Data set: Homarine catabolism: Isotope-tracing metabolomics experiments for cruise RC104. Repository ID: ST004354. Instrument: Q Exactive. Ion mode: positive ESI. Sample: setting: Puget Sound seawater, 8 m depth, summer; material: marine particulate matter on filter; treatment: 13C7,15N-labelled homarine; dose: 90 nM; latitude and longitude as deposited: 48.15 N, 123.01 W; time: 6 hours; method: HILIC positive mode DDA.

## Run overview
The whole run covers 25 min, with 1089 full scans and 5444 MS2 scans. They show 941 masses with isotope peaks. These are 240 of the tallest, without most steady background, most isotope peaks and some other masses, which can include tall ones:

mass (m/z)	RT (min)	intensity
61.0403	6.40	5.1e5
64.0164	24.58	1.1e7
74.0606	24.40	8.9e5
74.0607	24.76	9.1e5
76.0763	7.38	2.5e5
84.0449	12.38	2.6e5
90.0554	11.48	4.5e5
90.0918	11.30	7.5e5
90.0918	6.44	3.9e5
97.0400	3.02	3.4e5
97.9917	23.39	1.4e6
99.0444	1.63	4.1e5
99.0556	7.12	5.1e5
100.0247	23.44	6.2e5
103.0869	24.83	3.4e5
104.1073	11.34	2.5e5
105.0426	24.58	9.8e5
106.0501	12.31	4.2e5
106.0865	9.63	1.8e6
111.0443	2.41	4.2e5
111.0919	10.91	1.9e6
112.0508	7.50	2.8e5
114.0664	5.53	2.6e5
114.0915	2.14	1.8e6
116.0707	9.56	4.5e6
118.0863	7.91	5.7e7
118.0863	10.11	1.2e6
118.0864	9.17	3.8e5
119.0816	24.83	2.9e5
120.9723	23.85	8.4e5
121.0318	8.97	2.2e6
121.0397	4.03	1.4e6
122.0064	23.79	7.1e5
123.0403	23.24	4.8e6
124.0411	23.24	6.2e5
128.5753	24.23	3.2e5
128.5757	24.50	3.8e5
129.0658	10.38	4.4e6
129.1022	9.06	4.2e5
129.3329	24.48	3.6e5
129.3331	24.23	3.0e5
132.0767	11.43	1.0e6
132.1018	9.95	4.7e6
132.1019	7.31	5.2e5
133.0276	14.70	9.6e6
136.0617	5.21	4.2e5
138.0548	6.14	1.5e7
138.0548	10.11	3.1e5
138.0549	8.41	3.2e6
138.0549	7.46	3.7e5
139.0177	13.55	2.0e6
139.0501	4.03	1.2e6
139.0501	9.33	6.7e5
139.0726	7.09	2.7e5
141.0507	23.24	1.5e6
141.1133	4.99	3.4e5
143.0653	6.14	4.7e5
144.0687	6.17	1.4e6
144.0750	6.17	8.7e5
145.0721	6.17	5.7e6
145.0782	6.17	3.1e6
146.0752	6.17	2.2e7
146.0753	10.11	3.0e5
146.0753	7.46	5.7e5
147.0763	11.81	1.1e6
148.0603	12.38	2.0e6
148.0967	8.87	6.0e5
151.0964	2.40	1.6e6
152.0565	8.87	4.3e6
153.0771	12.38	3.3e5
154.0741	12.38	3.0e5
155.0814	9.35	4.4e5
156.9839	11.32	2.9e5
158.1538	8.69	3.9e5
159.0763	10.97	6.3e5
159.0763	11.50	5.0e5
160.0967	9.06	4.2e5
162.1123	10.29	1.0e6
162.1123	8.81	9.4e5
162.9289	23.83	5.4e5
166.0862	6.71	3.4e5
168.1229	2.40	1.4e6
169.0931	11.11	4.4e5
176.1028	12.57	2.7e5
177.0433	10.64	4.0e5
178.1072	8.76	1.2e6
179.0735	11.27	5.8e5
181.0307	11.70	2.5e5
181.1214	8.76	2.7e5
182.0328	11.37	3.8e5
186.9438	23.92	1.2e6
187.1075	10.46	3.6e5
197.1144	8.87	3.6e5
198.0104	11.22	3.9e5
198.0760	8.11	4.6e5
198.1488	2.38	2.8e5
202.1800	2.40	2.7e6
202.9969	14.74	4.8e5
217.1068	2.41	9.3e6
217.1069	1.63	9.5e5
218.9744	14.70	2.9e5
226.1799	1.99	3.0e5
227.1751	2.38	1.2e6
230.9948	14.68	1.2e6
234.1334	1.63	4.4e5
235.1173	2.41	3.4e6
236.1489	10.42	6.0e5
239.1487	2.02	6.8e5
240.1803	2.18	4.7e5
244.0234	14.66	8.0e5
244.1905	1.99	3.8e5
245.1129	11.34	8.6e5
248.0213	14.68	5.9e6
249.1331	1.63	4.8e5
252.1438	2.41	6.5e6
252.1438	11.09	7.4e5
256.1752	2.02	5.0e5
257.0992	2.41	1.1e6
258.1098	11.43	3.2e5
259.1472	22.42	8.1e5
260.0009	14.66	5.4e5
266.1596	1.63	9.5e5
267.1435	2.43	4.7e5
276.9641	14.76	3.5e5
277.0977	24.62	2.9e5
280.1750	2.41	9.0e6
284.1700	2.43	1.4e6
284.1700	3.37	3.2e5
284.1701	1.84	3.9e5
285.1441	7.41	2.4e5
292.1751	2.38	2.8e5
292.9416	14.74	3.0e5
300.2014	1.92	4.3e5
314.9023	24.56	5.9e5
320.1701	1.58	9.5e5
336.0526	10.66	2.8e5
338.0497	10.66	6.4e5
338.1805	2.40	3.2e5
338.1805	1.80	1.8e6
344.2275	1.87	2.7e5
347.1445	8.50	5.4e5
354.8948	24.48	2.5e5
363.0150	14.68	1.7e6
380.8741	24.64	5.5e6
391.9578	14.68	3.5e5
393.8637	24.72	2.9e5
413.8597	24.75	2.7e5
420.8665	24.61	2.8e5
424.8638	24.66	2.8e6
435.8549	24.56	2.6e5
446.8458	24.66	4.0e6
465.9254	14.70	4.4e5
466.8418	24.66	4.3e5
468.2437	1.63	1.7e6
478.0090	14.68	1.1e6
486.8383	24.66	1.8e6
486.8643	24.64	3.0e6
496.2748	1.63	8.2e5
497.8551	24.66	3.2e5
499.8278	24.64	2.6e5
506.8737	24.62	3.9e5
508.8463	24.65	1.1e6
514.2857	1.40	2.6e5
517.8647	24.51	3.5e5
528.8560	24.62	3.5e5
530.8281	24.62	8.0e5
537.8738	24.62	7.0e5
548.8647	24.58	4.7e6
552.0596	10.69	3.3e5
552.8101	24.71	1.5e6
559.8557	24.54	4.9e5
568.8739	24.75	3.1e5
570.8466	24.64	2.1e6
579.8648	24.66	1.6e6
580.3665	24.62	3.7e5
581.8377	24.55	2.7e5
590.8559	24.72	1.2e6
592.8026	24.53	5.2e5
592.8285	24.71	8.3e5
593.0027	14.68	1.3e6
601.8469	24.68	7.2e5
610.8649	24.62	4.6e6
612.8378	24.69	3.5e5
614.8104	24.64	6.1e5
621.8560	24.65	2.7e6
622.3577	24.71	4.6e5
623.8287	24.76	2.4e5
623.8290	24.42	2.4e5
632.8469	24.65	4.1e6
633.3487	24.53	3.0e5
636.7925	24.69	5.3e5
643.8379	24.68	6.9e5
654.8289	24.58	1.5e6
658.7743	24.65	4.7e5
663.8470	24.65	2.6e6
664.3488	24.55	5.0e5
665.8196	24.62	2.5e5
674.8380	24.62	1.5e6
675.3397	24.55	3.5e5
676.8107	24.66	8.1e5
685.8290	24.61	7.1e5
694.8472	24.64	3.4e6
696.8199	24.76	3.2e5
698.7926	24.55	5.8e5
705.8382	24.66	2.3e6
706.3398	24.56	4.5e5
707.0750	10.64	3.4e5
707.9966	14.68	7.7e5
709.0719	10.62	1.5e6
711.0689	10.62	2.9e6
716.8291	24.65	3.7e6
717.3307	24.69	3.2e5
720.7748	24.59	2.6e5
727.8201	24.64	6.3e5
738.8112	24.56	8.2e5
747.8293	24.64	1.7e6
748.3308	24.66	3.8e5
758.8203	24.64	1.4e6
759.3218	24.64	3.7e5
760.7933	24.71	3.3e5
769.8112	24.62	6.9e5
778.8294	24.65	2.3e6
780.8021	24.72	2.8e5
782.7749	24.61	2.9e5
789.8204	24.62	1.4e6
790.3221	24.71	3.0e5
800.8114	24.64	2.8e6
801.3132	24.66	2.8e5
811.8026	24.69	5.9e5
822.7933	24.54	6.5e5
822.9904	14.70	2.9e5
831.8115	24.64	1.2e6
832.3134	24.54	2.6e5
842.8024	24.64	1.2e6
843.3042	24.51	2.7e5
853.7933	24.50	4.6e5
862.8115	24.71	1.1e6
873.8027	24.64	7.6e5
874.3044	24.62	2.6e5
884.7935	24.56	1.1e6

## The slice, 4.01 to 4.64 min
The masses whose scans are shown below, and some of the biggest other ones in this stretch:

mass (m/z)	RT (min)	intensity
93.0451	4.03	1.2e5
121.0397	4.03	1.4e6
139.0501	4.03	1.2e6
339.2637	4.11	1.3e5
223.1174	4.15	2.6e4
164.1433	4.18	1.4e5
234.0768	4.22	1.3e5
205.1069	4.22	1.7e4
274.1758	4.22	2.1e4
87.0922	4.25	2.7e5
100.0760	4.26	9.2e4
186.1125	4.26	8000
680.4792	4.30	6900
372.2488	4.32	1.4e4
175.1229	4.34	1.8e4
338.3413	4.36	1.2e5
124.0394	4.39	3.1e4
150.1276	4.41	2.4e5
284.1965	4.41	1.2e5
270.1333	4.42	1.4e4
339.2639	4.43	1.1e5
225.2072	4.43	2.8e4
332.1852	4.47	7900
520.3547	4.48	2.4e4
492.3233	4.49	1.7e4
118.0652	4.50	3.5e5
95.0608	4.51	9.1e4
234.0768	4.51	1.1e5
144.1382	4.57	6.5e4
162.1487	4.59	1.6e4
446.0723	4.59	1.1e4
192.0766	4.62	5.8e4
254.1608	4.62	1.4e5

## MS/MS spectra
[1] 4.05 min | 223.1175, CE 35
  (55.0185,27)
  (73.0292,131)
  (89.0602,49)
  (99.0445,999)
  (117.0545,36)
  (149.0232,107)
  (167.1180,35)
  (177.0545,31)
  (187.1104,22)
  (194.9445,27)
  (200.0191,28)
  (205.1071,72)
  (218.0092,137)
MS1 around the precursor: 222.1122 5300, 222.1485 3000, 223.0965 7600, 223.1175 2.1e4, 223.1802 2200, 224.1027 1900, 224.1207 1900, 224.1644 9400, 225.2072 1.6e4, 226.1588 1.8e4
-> C9H19O6+; most likely C9H18O6 as [M+H]+. No structure assigned.
Peak formulas, by exact mass: 73.0292 C3H5O2+ | 89.0602 C4H9O2+ | 99.0445 C5H7O2+ | 205.1071 C9H17O5+ (loss of H2O)
Structure candidates for C9H18O6 [M+H]+, most likely first: O=C(CCOCCOCCO)OCCO (in silico) 0.07 | O=C(CCO)OCCOCCOCCO (in silico) 0.07 | 2-[1,1-bis(2-hydroxyethoxy)prop-1-en-2-yloxy]ethanol, CC(OCCO)=C(OCCO)OCCO 0.05 | not listed 0.81

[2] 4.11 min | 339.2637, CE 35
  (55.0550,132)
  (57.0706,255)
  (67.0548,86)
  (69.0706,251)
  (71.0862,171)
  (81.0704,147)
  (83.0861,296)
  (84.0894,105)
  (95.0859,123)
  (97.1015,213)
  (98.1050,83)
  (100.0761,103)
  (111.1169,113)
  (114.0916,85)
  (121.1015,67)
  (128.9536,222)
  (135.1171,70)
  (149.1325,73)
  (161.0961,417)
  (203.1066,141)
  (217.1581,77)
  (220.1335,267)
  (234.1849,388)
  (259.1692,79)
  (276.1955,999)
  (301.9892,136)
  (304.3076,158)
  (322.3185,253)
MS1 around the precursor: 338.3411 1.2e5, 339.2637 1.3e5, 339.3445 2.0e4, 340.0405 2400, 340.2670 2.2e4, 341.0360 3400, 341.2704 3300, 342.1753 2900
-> Fragments with one fitting formula: 149.1325 C11H17+, 135.1171 C10H15+, 121.1015 C9H13+, 114.0916 C6H12NO+, 111.1169 C8H15+, 100.0761 C5H10NO+, 97.1015 C7H13+, 95.0859 C7H11+, 83.0861 C6H11+, 81.0704 C6H9+, 71.0862 C5H11+, 67.0548 C5H7+.

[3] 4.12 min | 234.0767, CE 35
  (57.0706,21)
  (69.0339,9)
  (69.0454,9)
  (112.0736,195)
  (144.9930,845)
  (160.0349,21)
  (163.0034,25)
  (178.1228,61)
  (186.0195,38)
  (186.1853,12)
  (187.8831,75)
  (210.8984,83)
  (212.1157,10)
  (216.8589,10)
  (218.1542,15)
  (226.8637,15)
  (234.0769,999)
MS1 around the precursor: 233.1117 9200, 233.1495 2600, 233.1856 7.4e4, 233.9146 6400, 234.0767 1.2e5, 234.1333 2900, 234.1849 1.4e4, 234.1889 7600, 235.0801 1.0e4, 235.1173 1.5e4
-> Tentatively C[N+](C)(CCO)CCCS(=O)(=O)[O-] (C7H17NO4S, [M+Na]+).
Peak formulas, by exact mass: 112.0736 C4H11NNaO+ | 144.9930 C3H6NaO3S+ (loss of C4H11NO) | 234.0769 precursor
Structure candidates for C7H17NO4S [M+Na]+, most likely first: C[N+](C)(CCO)CCCS(=O)(=O)[O-] 0.54 | not listed 0.46

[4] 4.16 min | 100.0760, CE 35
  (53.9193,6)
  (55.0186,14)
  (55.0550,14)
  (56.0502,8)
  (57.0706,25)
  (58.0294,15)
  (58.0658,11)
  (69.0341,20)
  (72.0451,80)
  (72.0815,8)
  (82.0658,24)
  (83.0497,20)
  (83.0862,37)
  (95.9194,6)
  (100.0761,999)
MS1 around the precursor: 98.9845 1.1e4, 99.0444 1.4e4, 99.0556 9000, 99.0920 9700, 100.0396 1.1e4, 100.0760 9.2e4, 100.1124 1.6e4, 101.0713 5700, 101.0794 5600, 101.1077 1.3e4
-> C5H10NO+; most likely C5H9NO as [M+H]+. No structure assigned.
Peak formulas, by exact mass: 55.0186 C3H3O+ (loss of C2H7N) | 55.0550 C4H7+ (loss of CH3NO) | 56.0502 C3H6N+ (loss of C2H4O) | 57.0706 C4H9+ (loss of HNCO) | 58.0294 C2H4NO+ (loss of C3H6) | 58.0658 C3H8N+ (loss of C2H2O) | 69.0341 C4H5O+ (loss of CH5N) | 72.0451 C3H6NO+ (loss of C2H4) | 72.0815 C4H10N+ (loss of CO) | 82.0658 C5H8N+ (loss of H2O) | 83.0497 C5H7O+ (loss of NH3) | 100.0761 precursor
Structure candidates for C5H9NO [M+H]+, most likely first: Butyl isocyanate, CCCCN=C=O 0.16 | 4-ethylazetidin-2-one, CCC1CC(=O)N1 0.07 | not listed 0.77

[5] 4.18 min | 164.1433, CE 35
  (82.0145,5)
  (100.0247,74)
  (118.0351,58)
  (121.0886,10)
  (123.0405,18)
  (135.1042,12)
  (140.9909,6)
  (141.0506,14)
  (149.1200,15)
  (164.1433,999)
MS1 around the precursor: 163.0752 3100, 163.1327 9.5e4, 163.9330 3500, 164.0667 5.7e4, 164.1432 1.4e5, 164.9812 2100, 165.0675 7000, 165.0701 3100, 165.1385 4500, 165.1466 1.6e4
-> Ion formula probably C11H18N+.

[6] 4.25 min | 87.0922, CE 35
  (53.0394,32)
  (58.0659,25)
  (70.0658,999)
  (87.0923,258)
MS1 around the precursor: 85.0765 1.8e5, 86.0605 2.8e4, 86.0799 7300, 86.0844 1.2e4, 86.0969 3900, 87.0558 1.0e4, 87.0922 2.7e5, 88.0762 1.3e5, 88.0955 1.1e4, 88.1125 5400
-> C4H11N2+; most likely C4H10N2 as [M+H]+. No structure assigned.
Peak formulas, by exact mass: 70.0658 C4H8N+ (loss of NH3) | 87.0923 precursor
Structure candidates for C4H10N2 [M+H]+, most likely first: 2-methylprop-1-ene-1,1-diamine, CC(C)=C(N)N 0.11 | 1-imino-2-methylpropan-2-amine, CC(C)(N)C=N 0.04 | but-3-ene-1,1-diamine, C=CCC(N)N 0.04 | 2-(methylideneamino)propan-2-amine, C=NC(C)(C)N 0.04 | pyrrolidin-3-amine, NC1CCNC1 0.03 | not listed 0.74

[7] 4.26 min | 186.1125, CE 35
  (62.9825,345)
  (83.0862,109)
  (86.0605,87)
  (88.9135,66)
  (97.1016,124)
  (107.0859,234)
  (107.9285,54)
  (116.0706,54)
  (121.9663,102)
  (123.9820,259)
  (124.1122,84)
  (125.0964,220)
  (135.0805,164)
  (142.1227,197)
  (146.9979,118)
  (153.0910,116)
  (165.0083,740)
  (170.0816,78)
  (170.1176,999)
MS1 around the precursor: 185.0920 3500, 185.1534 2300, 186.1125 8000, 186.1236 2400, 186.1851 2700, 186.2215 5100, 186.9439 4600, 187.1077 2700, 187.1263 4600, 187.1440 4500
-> Ion formula probably C9H16NO3+. This ion alone may not settle the call. The spectrum may be mixed.

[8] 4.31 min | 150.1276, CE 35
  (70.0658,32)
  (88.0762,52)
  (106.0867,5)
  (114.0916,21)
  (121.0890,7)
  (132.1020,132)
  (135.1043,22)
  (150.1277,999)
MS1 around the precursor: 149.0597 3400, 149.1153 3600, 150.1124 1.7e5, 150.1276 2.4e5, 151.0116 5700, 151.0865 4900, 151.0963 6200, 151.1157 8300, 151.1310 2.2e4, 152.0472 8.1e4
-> Ion formula C10H16N+; adduct and structure open.

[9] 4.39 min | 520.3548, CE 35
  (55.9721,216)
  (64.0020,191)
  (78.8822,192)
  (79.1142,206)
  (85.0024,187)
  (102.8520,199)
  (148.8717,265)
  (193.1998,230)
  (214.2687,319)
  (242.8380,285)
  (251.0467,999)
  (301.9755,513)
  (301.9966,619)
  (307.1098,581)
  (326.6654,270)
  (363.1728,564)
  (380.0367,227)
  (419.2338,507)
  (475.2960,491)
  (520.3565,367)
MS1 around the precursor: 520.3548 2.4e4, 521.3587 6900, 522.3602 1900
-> Ion formula probably C30H51NO4P+. This scan alone may not settle the call.

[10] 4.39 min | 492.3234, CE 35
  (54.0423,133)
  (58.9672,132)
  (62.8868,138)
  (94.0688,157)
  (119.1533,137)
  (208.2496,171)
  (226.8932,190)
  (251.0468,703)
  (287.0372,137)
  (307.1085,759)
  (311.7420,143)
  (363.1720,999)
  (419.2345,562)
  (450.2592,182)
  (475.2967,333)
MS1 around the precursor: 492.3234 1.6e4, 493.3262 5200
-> Ion formula C28H47NO4P+; adduct and structure open. This scan alone may not settle the call.

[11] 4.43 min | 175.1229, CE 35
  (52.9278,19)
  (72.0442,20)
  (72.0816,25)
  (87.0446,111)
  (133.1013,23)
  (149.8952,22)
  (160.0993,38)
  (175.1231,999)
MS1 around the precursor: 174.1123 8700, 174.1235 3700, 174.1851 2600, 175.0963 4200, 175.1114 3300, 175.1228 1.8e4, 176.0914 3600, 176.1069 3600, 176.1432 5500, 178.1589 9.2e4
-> Ion formula probably C11H15N2+.

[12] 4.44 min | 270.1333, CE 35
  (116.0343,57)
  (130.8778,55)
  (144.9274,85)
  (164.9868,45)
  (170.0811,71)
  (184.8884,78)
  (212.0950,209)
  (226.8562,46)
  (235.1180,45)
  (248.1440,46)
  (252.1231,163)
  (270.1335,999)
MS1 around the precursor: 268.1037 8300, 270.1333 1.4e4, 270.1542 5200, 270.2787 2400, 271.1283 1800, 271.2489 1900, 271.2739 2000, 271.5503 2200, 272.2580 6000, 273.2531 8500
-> Precursor loses H2O to 252.1231. Fragments with one fitting formula: 170.0811 C8H12NO3+, 116.0343 C4H6NO3+.

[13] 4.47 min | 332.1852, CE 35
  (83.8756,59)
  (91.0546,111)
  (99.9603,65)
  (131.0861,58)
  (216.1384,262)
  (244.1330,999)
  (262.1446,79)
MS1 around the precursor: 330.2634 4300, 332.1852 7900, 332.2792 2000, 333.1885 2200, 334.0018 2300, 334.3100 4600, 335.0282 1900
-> Ion formula probably C19H26NO4+.
Peak formulas, by exact mass: 91.0546 C7H7+ | 131.0861 C10H11+ | 216.1384 C14H18NO+ | 244.1330 C15H18NO2+ (loss of C4H8O2) | 262.1446 C15H20NO3+ (loss of C4H6O)

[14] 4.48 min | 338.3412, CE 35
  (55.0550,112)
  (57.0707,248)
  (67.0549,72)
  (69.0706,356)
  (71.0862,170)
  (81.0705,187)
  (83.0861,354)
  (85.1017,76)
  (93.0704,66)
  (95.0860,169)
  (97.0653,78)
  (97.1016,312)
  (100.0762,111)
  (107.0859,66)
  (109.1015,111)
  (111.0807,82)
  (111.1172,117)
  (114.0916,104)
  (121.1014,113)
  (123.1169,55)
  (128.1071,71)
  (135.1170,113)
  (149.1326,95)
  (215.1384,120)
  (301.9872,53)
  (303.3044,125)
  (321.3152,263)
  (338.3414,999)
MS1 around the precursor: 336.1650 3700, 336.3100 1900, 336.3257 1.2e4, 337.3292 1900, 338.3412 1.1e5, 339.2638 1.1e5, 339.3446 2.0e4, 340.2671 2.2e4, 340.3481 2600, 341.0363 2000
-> C22H44NO+; most likely C22H43NO as [M+H]+. No structure assigned.
Peak formulas, by exact mass: 55.0550 C4H7+ | 57.0707 C4H9+ | 67.0549 C5H7+ | 69.0706 C5H9+ | 71.0862 C5H11+ | 81.0705 C6H9+ | 83.0861 C6H11+ | 85.1017 C6H13+ | 93.0704 C7H9+ | 95.0860 C7H11+ | 97.0653 C6H9O+ | 97.1016 C7H13+ | 100.0762 C5H10NO+ | 107.0859 C8H11+ | 109.1015 C8H13+ | 111.0807 C7H11O+ | 111.1172 C8H15+ | 114.0916 C6H12NO+ | 121.1014 C9H13+ | 123.1169 C9H15+ | 128.1071 C7H14NO+ | 135.1170 C10H15+ | 149.1326 C11H17+ | 303.3044 C22H39+ (loss of H2O + NH3) | 321.3152 C22H41O+ (loss of NH3) | 338.3414 precursor

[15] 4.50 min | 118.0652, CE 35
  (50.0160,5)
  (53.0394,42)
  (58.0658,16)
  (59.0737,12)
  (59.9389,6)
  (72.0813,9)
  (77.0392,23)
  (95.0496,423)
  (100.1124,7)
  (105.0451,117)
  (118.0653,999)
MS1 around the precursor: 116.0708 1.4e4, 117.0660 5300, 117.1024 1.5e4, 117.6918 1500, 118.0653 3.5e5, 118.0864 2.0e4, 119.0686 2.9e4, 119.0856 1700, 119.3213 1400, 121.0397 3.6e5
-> Ion formula probably C8H8N+.

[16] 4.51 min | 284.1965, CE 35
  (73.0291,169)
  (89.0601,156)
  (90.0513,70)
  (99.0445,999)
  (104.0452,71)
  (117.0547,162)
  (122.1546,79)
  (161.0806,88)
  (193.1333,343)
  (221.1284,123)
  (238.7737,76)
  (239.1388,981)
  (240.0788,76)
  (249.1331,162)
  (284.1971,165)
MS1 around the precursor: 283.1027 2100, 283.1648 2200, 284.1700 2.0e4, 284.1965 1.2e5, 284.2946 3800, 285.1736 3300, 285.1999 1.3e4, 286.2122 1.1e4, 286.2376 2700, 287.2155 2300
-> Ion formula probably C14H26N3O3+. This scan alone may not settle the call.
Peak formulas, by exact mass: 73.0291 C3H5O2+ | 99.0445 C5H7O2+ | 117.0547 C5H9O3+ | 193.1333 C11H17N2O+ (loss of C3H9NO2) | 221.1284 C12H17N2O2+ | 239.1388 C12H19N2O3+ (loss of C2H7N) | 284.1971 precursor

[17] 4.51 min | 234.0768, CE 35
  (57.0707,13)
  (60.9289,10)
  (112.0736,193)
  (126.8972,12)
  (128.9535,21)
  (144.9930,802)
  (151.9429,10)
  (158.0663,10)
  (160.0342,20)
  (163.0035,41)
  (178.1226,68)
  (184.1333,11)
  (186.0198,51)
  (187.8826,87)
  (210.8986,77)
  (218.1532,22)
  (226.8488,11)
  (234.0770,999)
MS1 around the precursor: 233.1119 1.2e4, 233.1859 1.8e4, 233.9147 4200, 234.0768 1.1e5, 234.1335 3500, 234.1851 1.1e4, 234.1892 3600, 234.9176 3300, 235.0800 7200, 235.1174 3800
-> Tentatively C[N+](C)(CCO)CCCS(=O)(=O)[O-] (C7H17NO4S, [M+Na]+). Likely class: Organic sulfonic acids and derivatives.
Peak formulas, by exact mass: 112.0736 C4H11NNaO+ | 144.9930 C3H6NaO3S+ (loss of C4H11NO) | 163.0035 C3H8NaO4S+ (loss of C4H9N) | 234.0770 precursor
Structure candidates for C7H17NO4S [M+Na]+, most likely first: C[N+](C)(CCO)CCCS(=O)(=O)[O-] 0.54 | not listed 0.46

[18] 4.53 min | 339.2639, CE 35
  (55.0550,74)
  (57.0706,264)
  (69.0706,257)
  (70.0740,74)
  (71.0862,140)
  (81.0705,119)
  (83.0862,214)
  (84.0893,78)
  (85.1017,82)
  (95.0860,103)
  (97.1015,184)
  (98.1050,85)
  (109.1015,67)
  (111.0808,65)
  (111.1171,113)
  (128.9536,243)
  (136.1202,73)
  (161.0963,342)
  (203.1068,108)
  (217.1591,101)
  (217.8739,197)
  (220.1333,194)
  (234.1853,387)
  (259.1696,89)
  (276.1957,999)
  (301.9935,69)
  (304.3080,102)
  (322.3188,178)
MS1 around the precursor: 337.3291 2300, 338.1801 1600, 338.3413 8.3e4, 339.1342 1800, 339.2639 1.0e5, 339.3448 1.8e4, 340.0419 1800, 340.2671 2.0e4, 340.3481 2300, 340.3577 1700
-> Tentative formulas, best first: C19H35N2O3+, score 0.62. If right, neutral C19H34N2O3, [M+H]+. Under C19H35N2O3+: fragments: 276.1957 C17H26NO2+, 234.1853 C15H24NO+, 161.0963 C11H13O+, 111.1171 C8H15+, 111.0808 C7H11O+, 109.1015 C8H13+, 97.1015 C7H13+, 95.0860 C7H11+, 85.1017 C6H13+, 83.0862 C6H11+, 81.0705 C6H9+, 71.0862 C5H11+, 69.0706 C5H9+, 57.0706 C4H9+, 55.0550 C4H7+.

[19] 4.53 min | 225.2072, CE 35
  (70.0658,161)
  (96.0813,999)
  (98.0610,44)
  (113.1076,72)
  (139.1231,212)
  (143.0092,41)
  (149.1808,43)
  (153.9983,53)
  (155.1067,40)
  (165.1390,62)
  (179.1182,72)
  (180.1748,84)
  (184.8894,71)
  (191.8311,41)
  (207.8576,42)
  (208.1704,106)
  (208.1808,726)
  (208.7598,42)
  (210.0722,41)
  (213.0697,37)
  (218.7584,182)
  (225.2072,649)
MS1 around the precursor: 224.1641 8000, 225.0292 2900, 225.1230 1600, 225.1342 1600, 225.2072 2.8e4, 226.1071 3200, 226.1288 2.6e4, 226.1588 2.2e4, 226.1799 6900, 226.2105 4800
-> C12H25N4+; most likely C12H24N4 as [M+H]+. No structure assigned.
Peak formulas, by exact mass: 70.0658 C4H8N+ | 96.0813 C6H10N+ | 113.1076 C6H13N2+ | 139.1231 C8H15N2+ (loss of C4H10N2) | 165.1390 C10H17N2+ (loss of C2H8N2) | 208.1808 C12H22N3+ (loss of NH3) | 225.2072 precursor
Structure candidates for C12H24N4 [M+H]+, most likely first: CC1CC2NC(C)NC3NC(C)CC(N1)C23 0.14 | 5,12-dimethyl-1,4,8,11-tetrazacyclotetradeca-4,11-diene, CC1=NCCNCCC(C)=NCCNCC1 0.10 | CC1CC2NC(C)CC3NC(C)CC(N1)N32 0.04 | not listed 0.72

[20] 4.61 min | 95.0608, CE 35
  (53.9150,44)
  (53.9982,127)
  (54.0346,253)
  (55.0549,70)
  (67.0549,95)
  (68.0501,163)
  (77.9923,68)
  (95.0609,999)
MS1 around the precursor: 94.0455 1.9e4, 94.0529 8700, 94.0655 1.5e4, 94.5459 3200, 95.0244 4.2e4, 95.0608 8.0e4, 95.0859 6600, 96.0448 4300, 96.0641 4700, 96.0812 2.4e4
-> Precursor loses HCN to 68.0501. Fragments with one fitting formula: 68.0501 C4H6N+.

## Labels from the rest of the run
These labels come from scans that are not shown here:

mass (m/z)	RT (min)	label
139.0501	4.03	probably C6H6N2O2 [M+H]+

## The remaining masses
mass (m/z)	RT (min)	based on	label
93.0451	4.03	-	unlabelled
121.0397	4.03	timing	probably [M+H-H2O]+ of the molecule that gives 139.0501 (C6H6N2O2)
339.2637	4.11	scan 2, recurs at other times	unlabelled (perhaps background, or a peak's tail)
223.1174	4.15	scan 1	probably C9H18O6 [M+H]+
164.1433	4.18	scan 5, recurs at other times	tentatively C11H18N+ (perhaps background, or a peak's tail)
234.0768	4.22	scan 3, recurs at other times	tentatively C[N+](C)(CCO)CCCS(=O)(=O)[O-], C7H17NO4S [M+Na]+, usually a lab contaminant (perhaps background, or a peak's tail)
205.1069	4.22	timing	probably [M+H-H2O]+ of the molecule that gives 223.1174 (C9H18O6)
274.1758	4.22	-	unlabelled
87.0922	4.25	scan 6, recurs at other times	probably C4H10N2 [M+H]+ (perhaps background, or a peak's tail)
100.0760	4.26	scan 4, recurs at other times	probably C5H9NO [M+H]+ (perhaps background, or a peak's tail)
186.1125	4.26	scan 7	tentatively C9H16NO3+ (the spectrum may be mixed)
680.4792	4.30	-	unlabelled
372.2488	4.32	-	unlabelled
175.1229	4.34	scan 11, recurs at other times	tentatively C11H15N2+ (perhaps background, or a peak's tail)
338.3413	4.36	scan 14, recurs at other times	probably C22H43NO [M+H]+ (perhaps background, or a peak's tail)
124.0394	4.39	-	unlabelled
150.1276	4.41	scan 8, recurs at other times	probably C10H16N+ (perhaps background, or a peak's tail)
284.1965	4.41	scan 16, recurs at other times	tentatively C14H26N3O3+ (perhaps background, or a peak's tail)
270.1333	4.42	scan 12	unlabelled
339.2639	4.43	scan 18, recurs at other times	unlabelled (perhaps background, or a peak's tail)
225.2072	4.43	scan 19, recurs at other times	probably C12H24N4 [M+H]+ (perhaps background, or a peak's tail)
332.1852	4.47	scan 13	tentatively C19H26NO4+
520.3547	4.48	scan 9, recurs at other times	tentatively C30H51NO4P+ (perhaps background, or a peak's tail)
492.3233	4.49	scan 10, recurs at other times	probably C28H47NO4P+ (perhaps background, or a peak's tail)
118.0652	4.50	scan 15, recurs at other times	tentatively C8H8N+ (perhaps background, or a peak's tail)
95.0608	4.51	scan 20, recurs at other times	unlabelled (perhaps background, or a peak's tail)
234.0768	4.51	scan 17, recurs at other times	tentatively C[N+](C)(CCO)CCCS(=O)(=O)[O-], C7H17NO4S [M+Na]+, usually a lab contaminant (perhaps background, or a peak's tail)
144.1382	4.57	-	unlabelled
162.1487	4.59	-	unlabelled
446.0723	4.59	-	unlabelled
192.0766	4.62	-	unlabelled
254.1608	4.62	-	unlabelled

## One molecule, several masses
- At 4.03 min, 2 masses probably come from one molecule, C6H6N2O2: 139.0501 [M+H]+ and 121.0397 [M+H-H2O]+.
- At 4.15 min, 2 masses probably come from one molecule, C9H18O6: 223.1174 [M+H]+ and 205.1069 [M+H-H2O]+.